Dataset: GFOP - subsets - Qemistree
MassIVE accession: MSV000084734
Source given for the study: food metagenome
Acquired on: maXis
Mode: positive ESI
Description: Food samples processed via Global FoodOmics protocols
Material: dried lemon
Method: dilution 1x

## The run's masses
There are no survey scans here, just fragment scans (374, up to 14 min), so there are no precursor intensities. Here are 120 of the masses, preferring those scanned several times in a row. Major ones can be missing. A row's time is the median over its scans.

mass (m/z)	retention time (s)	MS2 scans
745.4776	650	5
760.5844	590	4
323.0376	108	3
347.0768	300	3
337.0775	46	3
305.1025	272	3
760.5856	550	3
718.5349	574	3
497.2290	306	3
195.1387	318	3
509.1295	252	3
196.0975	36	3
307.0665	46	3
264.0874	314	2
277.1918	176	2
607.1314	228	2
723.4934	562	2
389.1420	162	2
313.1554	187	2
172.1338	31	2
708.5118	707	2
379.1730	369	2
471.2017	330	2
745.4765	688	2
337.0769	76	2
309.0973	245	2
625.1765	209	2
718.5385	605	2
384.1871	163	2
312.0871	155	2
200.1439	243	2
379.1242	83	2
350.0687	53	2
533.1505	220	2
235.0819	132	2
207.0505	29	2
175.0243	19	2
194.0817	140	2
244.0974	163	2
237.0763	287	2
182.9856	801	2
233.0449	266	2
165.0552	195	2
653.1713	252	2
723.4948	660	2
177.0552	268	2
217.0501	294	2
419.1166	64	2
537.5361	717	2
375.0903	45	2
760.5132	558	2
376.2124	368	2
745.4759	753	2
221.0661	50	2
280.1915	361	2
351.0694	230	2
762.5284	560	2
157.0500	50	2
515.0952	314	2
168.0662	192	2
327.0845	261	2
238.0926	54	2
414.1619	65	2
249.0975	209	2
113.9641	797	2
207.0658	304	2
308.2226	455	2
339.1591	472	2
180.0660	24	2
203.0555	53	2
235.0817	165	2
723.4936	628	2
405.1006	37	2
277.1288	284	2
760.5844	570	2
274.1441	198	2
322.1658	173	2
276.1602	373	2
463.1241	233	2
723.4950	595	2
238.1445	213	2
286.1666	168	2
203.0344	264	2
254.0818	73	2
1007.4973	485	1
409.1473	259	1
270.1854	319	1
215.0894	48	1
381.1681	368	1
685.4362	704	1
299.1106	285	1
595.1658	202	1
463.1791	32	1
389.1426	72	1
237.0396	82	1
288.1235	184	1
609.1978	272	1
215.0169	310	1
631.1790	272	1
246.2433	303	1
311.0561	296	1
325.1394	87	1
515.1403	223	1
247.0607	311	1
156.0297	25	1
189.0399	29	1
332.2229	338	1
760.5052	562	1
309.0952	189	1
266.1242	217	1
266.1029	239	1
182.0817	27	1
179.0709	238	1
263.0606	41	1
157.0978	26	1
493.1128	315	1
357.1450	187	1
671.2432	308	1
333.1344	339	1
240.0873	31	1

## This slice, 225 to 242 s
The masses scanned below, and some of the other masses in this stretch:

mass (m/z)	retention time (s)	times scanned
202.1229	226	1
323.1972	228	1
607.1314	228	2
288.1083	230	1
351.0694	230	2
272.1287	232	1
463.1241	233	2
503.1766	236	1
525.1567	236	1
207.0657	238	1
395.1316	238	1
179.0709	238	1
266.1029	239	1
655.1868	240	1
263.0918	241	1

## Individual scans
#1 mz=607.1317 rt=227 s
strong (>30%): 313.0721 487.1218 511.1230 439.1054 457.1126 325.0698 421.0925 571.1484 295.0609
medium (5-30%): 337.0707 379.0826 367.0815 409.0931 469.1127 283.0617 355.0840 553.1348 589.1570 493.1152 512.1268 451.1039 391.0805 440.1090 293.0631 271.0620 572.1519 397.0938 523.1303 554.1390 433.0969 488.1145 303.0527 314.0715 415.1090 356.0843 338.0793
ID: Tentative composition C27H27O16+.
Peaks: m/z 271.0620 C15H11O5+; m/z 283.0617 C16H11O5+; m/z 295.0609 C17H11O5+; m/z 313.0721 C17H13O6+; m/z 337.0707 C19H13O6+; m/z 355.0840 C19H15O7+; m/z 367.0815 C20H15O7+; m/z 379.0826 C21H15O7+; m/z 391.0805 C22H15O7+; m/z 397.0938 C21H17O8+; m/z 409.0931 C22H17O8+; m/z 421.0925 C23H17O8+; m/z 433.0969 C17H21O13+; m/z 439.1054 C23H19O9+; m/z 451.1039 C24H19O9+; m/z 457.1126 C23H21O10+; m/z 469.1127 C24H21O10+; m/z 493.1152 C26H21O10+; m/z 511.1230 C26H23O11+ (CH4O5 lost)

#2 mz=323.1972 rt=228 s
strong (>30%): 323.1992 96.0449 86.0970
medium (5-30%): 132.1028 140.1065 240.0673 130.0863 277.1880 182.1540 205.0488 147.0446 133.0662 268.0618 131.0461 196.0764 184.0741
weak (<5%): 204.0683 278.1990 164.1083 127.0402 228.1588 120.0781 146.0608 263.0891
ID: The ion is C17H27N2O4+.
Peaks: m/z 86.0970 C5H12N+; m/z 96.0449 C5H6NO+; m/z 127.0402 C6H7O3+; m/z 130.0863 C6H12NO2+; m/z 131.0461 C4H7N2O3+; m/z 132.1028 C6H14NO2+; m/z 133.0662 C9H9O+; m/z 140.1065 C8H14NO+; m/z 146.0608 C9H8NO+; m/z 147.0446 C9H7O2+; m/z 164.1083 C10H14NO+; m/z 182.1540 C11H20NO+; m/z 323.1992 C17H27N2O4+ (precursor)

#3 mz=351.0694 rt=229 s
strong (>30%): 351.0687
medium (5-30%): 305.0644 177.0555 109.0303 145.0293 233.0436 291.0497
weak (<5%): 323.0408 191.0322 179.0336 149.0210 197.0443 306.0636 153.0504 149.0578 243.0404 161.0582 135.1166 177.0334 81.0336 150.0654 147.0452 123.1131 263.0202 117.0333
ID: Tentative composition C14H16NaO9+.
Peaks: m/z 81.0336 C5H5O+; m/z 117.0333 C8H5O+; m/z 135.1166 C10H15+; m/z 145.0293 C9H5O2+; m/z 147.0452 C9H7O2+; m/z 149.0210 C6H6NaO3+; m/z 149.0578 C7H10NaO2+; m/z 161.0582 C8H10NaO2+; m/z 177.0555 C10H9O3+; m/z 179.0336 C9H7O4+; m/z 191.0322 C8H8NaO4+; m/z 197.0443 C9H9O5+; m/z 233.0436 C10H10NaO5+; m/z 263.0202 C12H7O7+; m/z 305.0644 C13H14NaO7+ (CH2O2 lost); m/z 351.0687 C14H16NaO9+ (precursor)

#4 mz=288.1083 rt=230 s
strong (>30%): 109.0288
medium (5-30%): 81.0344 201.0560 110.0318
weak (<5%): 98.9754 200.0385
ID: Tentative composition C12H18NO7+.
Peaks: m/z 81.0344 C5H5O+; m/z 109.0288 C6H5O2+

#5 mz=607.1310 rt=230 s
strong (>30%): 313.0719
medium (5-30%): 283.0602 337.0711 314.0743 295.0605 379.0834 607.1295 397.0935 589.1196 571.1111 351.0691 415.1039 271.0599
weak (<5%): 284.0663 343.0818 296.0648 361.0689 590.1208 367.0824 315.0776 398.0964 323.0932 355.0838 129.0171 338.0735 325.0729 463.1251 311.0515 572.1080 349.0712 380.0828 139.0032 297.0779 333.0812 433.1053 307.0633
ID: Likely formula C27H26O16 ([M+H]+, ion C27H27O16+).
Peaks: m/z 271.0599 C15H11O5+; m/z 283.0602 C16H11O5+; m/z 295.0605 C17H11O5+; m/z 313.0719 C17H13O6+; m/z 337.0711 C19H13O6+; m/z 343.0818 C18H15O7+; m/z 379.0834 C21H15O7+; m/z 397.0935 C21H17O8+; m/z 415.1039 C21H19O9+; m/z 571.1111 C27H23O14+ (2 H2O lost); m/z 589.1196 C27H25O15+ (H2O lost); m/z 607.1295 C27H27O16+ (precursor)
Candidates for C27H26O16 [M+H]+, with the chance of each: O=C(O)CC(O)(CC(=O)OCC1OC(c2c(O)cc(O)c3c(=O)cc(-c4ccc(O)cc4)oc23)C(O)C(O)C1O)C(=O)O (in silico), p=22%; something else, p=78%

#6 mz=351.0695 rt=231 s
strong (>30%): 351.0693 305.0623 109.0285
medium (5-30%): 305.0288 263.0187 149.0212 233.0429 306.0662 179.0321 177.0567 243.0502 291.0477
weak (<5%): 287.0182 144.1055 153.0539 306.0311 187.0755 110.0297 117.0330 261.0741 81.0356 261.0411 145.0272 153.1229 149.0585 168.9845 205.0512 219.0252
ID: Tentative composition C14H16NaO9+.

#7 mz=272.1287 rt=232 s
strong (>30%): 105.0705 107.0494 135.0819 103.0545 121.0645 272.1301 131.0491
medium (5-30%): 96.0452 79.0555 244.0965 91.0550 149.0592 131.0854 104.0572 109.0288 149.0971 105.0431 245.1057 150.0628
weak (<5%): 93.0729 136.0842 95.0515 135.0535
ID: Tentative composition C16H18NO3+.
Peaks: m/z 91.0550 C7H7+; m/z 96.0452 C5H6NO+; m/z 103.0545 C8H7+; m/z 105.0705 C8H9+; m/z 107.0494 C7H7O+; m/z 109.0288 C6H5O2+; m/z 121.0645 C8H9O+; m/z 131.0491 C9H7O+; m/z 131.0854 C10H11+; m/z 149.0592 C9H9O2+; m/z 149.0971 C10H13O+; m/z 244.0965 C14H14NO3+ (C2H4 lost); m/z 272.1301 C16H18NO3+ (precursor)

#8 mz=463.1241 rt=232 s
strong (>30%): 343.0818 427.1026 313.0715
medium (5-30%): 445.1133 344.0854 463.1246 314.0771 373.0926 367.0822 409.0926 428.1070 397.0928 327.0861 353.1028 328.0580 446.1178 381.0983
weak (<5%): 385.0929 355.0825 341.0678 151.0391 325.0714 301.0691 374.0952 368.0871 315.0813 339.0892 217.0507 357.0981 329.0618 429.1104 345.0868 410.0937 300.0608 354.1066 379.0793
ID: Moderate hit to Scoparin, COc1cc(-c2cc(=O)c3c(O)cc(O)c(C4OC(CO)C(O)C(O)C4O)c3o2)ccc1O; C22H22O11 as [M+H]+. The formula is firmer than the structure. The spectrum does not separate it from Isoscoparin (COc1cc(-c2cc(=O)c3c(O)c(C4OC(CO)C(O)C(O)C4O)c(O)cc3o2)ccc1O).
Peaks: m/z 313.0715 C17H13O6+; m/z 325.0714 C18H13O6+; m/z 343.0818 C18H15O7+; m/z 353.1028 C20H17O6+; m/z 355.0825 C19H15O7+; m/z 367.0822 C20H15O7+; m/z 373.0926 C19H17O8+ (C3H6O3 lost); m/z 381.0983 C21H17O7+; m/z 385.0929 C20H17O8+ (C2H6O3 lost); m/z 397.0928 C21H17O8+; m/z 409.0926 C22H17O8+ (3 H2O lost); m/z 427.1026 C22H19O9+ (2 H2O lost); m/z 445.1133 C22H21O10+ (H2O lost); m/z 463.1246 C22H23O11+ (precursor)

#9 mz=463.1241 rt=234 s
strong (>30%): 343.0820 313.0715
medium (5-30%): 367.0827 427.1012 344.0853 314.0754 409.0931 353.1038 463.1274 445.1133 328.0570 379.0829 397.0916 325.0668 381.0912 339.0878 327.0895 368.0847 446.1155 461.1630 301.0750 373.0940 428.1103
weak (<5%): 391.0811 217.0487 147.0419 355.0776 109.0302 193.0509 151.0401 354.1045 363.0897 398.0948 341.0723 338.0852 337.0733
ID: The ion is C22H23O11+.
Peaks: m/z 313.0715 C17H13O6+; m/z 339.0878 C19H15O6+; m/z 343.0820 C18H15O7+; m/z 353.1038 C20H17O6+; m/z 367.0827 C20H15O7+; m/z 373.0940 C19H17O8+ (C3H6O3 lost); m/z 379.0829 C21H15O7+; m/z 391.0811 C22H15O7+; m/z 397.0916 C21H17O8+; m/z 409.0931 C22H17O8+ (3 H2O lost); m/z 445.1133 C22H21O10+ (H2O lost); m/z 463.1274 C22H23O11+ (precursor)

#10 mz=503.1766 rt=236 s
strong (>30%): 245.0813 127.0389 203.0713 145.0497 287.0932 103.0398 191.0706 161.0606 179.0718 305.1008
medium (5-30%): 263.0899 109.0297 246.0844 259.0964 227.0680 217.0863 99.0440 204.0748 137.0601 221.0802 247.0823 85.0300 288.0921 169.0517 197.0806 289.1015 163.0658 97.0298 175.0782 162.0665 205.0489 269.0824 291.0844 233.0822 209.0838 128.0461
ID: Likely formula C22H30O13 ([M+H]+, ion C22H31O13+).
Peaks: m/z 99.0440 C5H7O2+; m/z 103.0398 C4H7O3+; m/z 109.0297 C6H5O2+; m/z 127.0389 C6H7O3+; m/z 137.0601 C8H9O2+; m/z 145.0497 C6H9O4+; m/z 161.0606 C10H9O2+; m/z 191.0706 C11H11O3+; m/z 197.0806 C10H13O4+; m/z 203.0713 C12H11O3+; m/z 217.0863 C13H13O3+; m/z 233.0822 C13H13O4+; m/z 245.0813 C14H13O4+; m/z 247.0823 C10H15O7+; m/z 259.0964 C15H15O4+; m/z 269.0824 C16H13O4+

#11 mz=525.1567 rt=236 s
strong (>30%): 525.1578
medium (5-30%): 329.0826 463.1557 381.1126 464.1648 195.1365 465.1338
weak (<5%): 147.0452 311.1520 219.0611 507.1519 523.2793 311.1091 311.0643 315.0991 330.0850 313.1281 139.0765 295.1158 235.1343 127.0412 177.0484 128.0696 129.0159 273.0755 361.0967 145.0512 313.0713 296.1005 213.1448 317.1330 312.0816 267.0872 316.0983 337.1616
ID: Comes out with scan 10, and together they fit one molecule, C22H30O13, as [M+H]+ there and [M+Na]+ here. So this ion is probably C22H30NaO13+.

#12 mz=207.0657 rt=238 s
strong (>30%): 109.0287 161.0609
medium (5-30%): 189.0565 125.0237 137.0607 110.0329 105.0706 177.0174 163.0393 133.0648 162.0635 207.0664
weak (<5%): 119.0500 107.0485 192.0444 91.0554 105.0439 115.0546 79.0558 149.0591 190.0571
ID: The ion is C11H11O4+.
Peaks: m/z 105.0706 C8H9+; m/z 109.0287 C6H5O2+ (C5H6O2 lost); m/z 125.0237 C6H5O3+ (C5H6O lost); m/z 133.0648 C9H9O+ (C2H2O3 lost); m/z 137.0607 C8H9O2+ (C3H2O2 lost); m/z 161.0609 C10H9O2+ (CH2O2 lost); m/z 163.0393 C9H7O3+ (C2H4O lost); m/z 207.0664 C11H11O4+ (precursor)

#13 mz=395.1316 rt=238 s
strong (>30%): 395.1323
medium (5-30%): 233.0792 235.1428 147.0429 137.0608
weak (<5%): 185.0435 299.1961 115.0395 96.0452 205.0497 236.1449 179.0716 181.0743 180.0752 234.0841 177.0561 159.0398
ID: Tentative composition C17H24NaO9+.
Peaks: m/z 115.0395 C5H7O3+; m/z 137.0608 C8H9O2+; m/z 147.0429 C7H8NaO2+; m/z 179.0716 C10H11O3+; m/z 185.0435 C6H10NaO5+; m/z 205.0497 C11H9O4+; m/z 233.0792 C11H14NaO4+; m/z 395.1323 C17H24NaO9+ (precursor)

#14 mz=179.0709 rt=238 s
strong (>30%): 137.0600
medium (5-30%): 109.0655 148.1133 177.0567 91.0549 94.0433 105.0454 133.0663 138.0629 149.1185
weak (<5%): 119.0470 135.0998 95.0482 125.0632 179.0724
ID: Likely formula C10H10O3 ([M+H]+, ion C10H11O3+). This scan alone may not settle the call.
Peaks: m/z 91.0549 C7H7+ (C3H4O3 lost); m/z 109.0655 C7H9O+ (C3H2O2 lost); m/z 137.0600 C8H9O2+ (C2H2O lost); m/z 179.0724 C10H11O3+ (precursor)
Candidates for C10H10O3 [M+H]+, with the chance of each: Coniferyl aldehyde, COc1cc(C=CC=O)ccc1O, p=13%; 3-(3-hydroxy-4-methoxyphenyl)prop-2-enal, COc1ccc(C=CC=O)cc1O, p=13%; 3-(2-hydroxy-3-methoxyphenyl)prop-2-enal, COc1cccc(C=CC=O)c1O, p=5%; 3-(3-hydroxy-2-methoxyphenyl)prop-2-enal, COc1c(O)cccc1C=CC=O, p=3%; something else, p=66%

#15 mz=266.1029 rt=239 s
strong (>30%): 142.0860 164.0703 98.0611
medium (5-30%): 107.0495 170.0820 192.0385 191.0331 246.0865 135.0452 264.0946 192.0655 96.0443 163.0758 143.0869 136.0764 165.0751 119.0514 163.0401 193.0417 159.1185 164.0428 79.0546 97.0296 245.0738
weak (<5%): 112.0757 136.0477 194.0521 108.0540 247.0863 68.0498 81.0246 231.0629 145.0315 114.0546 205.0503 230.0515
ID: Tentative composition C13H16NO5+.
Peaks: m/z 68.0498 C4H6N+; m/z 79.0546 C6H7+; m/z 96.0443 C5H6NO+; m/z 97.0296 C5H5O2+; m/z 98.0611 C5H8NO+; m/z 107.0495 C7H7O+; m/z 112.0757 C6H10NO+; m/z 135.0452 C8H7O2+; m/z 136.0764 C8H10NO+; m/z 142.0860 C7H12NO2+; m/z 163.0401 C9H7O3+; m/z 163.0758 C10H11O2+; m/z 164.0703 C9H10NO2+; m/z 170.0820 C8H12NO3+ (C5H4O2 lost); m/z 192.0655 C10H10NO3+ (C3H6O2 lost)
Candidates for C13H15NO5 [M+H]+, with the chance of each: Divaricataester A, CCOC(=O)C1CCC(=O)N1CC(=O)c1ccco1, p=15%; something else, p=85%

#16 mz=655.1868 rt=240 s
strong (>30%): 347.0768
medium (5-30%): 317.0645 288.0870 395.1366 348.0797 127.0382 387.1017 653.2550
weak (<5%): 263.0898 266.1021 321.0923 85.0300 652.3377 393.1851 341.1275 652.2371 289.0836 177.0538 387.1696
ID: The ion is C29H35O17+.
Peaks: m/z 321.0923 C23H13O2+; m/z 347.0768 C17H15O8+; m/z 395.1366 C19H23O9+

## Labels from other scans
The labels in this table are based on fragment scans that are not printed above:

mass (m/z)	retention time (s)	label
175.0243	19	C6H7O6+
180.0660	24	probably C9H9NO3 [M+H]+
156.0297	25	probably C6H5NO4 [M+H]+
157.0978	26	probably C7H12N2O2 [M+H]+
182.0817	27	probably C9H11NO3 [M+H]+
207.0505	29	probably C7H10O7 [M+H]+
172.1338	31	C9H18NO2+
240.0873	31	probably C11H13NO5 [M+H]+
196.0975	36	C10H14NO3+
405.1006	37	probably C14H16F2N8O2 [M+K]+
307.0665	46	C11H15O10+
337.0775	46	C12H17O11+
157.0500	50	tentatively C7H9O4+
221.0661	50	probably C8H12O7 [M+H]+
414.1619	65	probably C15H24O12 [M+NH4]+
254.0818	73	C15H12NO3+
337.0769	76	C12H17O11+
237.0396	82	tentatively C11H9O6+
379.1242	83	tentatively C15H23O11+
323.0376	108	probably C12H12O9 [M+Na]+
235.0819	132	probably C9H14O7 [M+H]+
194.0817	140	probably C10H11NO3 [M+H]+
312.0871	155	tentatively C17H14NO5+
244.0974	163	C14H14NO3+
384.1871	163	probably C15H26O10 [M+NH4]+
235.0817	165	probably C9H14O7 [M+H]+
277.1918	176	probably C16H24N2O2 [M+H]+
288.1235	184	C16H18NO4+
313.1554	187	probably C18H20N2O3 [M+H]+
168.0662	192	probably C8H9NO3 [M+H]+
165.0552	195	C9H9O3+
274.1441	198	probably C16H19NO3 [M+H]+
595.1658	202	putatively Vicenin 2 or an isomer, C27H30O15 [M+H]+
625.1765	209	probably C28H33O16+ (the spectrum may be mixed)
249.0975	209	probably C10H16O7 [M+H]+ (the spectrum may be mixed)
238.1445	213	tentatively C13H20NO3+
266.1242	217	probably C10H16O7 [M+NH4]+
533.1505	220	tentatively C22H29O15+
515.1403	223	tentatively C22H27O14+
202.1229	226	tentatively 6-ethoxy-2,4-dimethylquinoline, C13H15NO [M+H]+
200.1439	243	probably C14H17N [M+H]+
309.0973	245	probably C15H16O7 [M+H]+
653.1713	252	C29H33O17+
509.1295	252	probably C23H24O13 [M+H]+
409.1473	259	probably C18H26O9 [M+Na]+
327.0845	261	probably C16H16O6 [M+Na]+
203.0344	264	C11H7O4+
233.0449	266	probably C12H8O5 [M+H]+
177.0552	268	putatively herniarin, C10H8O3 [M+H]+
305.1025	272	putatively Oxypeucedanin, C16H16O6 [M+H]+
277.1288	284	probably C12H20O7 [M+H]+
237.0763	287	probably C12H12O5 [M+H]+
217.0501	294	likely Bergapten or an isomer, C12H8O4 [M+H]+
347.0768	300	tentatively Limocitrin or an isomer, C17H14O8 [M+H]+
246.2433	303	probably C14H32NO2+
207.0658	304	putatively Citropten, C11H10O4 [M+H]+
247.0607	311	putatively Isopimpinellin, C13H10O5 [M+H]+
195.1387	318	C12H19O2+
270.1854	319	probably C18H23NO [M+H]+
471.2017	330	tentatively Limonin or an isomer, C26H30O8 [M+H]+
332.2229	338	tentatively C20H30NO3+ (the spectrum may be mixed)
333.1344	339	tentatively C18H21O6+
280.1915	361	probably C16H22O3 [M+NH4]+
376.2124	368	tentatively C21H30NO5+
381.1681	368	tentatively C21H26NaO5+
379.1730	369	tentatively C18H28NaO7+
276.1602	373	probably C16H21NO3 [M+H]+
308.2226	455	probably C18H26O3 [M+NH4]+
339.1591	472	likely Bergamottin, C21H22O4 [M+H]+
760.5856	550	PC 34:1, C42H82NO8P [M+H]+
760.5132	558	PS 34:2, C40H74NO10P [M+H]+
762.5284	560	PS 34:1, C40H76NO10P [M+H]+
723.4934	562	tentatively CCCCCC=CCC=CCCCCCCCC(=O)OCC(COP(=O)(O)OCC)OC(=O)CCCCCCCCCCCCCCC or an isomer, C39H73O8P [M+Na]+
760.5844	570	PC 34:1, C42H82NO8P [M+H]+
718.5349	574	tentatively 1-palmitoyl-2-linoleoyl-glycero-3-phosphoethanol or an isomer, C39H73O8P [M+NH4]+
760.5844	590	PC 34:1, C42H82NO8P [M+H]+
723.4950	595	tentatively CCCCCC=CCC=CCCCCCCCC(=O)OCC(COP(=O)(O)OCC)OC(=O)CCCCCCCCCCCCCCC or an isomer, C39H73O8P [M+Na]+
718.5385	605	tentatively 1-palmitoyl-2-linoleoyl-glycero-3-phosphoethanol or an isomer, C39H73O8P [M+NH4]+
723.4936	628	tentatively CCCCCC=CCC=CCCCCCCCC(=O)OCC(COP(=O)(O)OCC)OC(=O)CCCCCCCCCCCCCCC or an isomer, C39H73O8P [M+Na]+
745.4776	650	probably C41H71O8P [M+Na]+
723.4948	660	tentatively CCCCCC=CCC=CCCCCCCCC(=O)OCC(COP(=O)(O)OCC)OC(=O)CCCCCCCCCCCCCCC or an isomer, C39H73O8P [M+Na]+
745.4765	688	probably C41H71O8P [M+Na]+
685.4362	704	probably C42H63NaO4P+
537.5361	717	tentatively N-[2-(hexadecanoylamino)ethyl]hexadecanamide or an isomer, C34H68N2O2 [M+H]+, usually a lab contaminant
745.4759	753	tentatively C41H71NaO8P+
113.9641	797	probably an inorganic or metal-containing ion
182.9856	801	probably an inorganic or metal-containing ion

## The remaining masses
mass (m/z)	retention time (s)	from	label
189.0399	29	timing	probably [M+H-H2O]+ of the molecule that gives 207.0505 (C7H10O7)
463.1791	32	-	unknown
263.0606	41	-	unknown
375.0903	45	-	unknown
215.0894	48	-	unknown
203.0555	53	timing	probably [M+H-H2O]+ of the molecule that gives 221.0661 (C8H12O7)
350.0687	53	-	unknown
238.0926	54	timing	probably [M+NH4]+ of the molecule that gives 221.0661 (C8H12O7)
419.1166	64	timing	probably [M+Na]+ of the molecule that gives 414.1619 (C15H24O12)
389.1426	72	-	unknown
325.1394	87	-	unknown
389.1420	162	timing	probably [M+Na]+ of the molecule that gives 384.1871 (C15H26O10)
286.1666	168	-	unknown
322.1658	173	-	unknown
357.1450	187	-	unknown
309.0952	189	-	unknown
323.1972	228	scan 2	C17H27N2O4+
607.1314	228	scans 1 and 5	probably C27H26O16 [M+H]+
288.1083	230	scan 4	tentatively C12H18NO7+
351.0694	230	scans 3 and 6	tentatively C14H16NaO9+
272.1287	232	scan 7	tentatively C16H18NO3+
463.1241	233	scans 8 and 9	tentatively Scoparin or an isomer, C22H22O11 [M+H]+
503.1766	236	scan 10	probably C22H30O13 [M+H]+
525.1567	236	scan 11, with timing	probably [M+Na]+ of the molecule that gives 503.1766 (C22H30O13)
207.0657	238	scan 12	C11H11O4+
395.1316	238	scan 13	tentatively C17H24NaO9+
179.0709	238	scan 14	probably C10H10O3 [M+H]+
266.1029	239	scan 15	tentatively C13H16NO5+
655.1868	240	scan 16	C29H35O17+
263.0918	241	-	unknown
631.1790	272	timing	probably [2M+Na]+ of the molecule that gives 305.1025 (putatively Oxypeucedanin)
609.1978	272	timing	probably [2M+H]+ of the molecule that gives 305.1025 (putatively Oxypeucedanin)
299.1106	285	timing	probably [M+Na]+ of the molecule that gives 277.1288 (C12H20O7)
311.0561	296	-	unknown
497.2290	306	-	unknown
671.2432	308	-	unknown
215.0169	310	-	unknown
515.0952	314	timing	probably [2M+Na]+ of the molecule that gives 247.0607 (putatively Isopimpinellin)
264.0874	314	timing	probably [M+NH4]+ of the molecule that gives 247.0607 (putatively Isopimpinellin)
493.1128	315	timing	probably [2M+H]+ of the molecule that gives 247.0607 (putatively Isopimpinellin)
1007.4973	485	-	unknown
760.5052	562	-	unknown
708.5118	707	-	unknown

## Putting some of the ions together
- At 29 s, 2 masses probably come from one molecule, C7H10O7: 207.0505 [M+H]+ and 189.0399 [M+H-H2O]+.
- At 50 s, 3 masses probably come from one molecule, C8H12O7: 221.0661 [M+H]+, 238.0926 [M+NH4]+ and 203.0555 [M+H-H2O]+.
- At 65 s, 2 masses probably come from one molecule, C15H24O12: 414.1619 [M+NH4]+ and 419.1166 [M+Na]+.
- At 163 s, 2 masses probably come from one molecule, C15H26O10: 384.1871 [M+NH4]+ and 389.1420 [M+Na]+.
- At 236 s, 2 masses probably come from one molecule, C22H30O13: 503.1766 [M+H]+ and 525.1567 [M+Na]+.
- At 272 s, 3 masses probably come from one molecule, putatively Oxypeucedanin (C16H16O6): 305.1025 [M+H]+, 609.1978 [2M+H]+ and 631.1790 [2M+Na]+.
- At 284 s, 2 masses probably come from one molecule, C12H20O7: 277.1288 [M+H]+ and 299.1106 [M+Na]+.
- At 311 s, 4 masses probably come from one molecule, putatively Isopimpinellin (C13H10O5): 247.0607 [M+H]+, 264.0874 [M+NH4]+, 493.1128 [2M+H]+ and 515.0952 [2M+Na]+.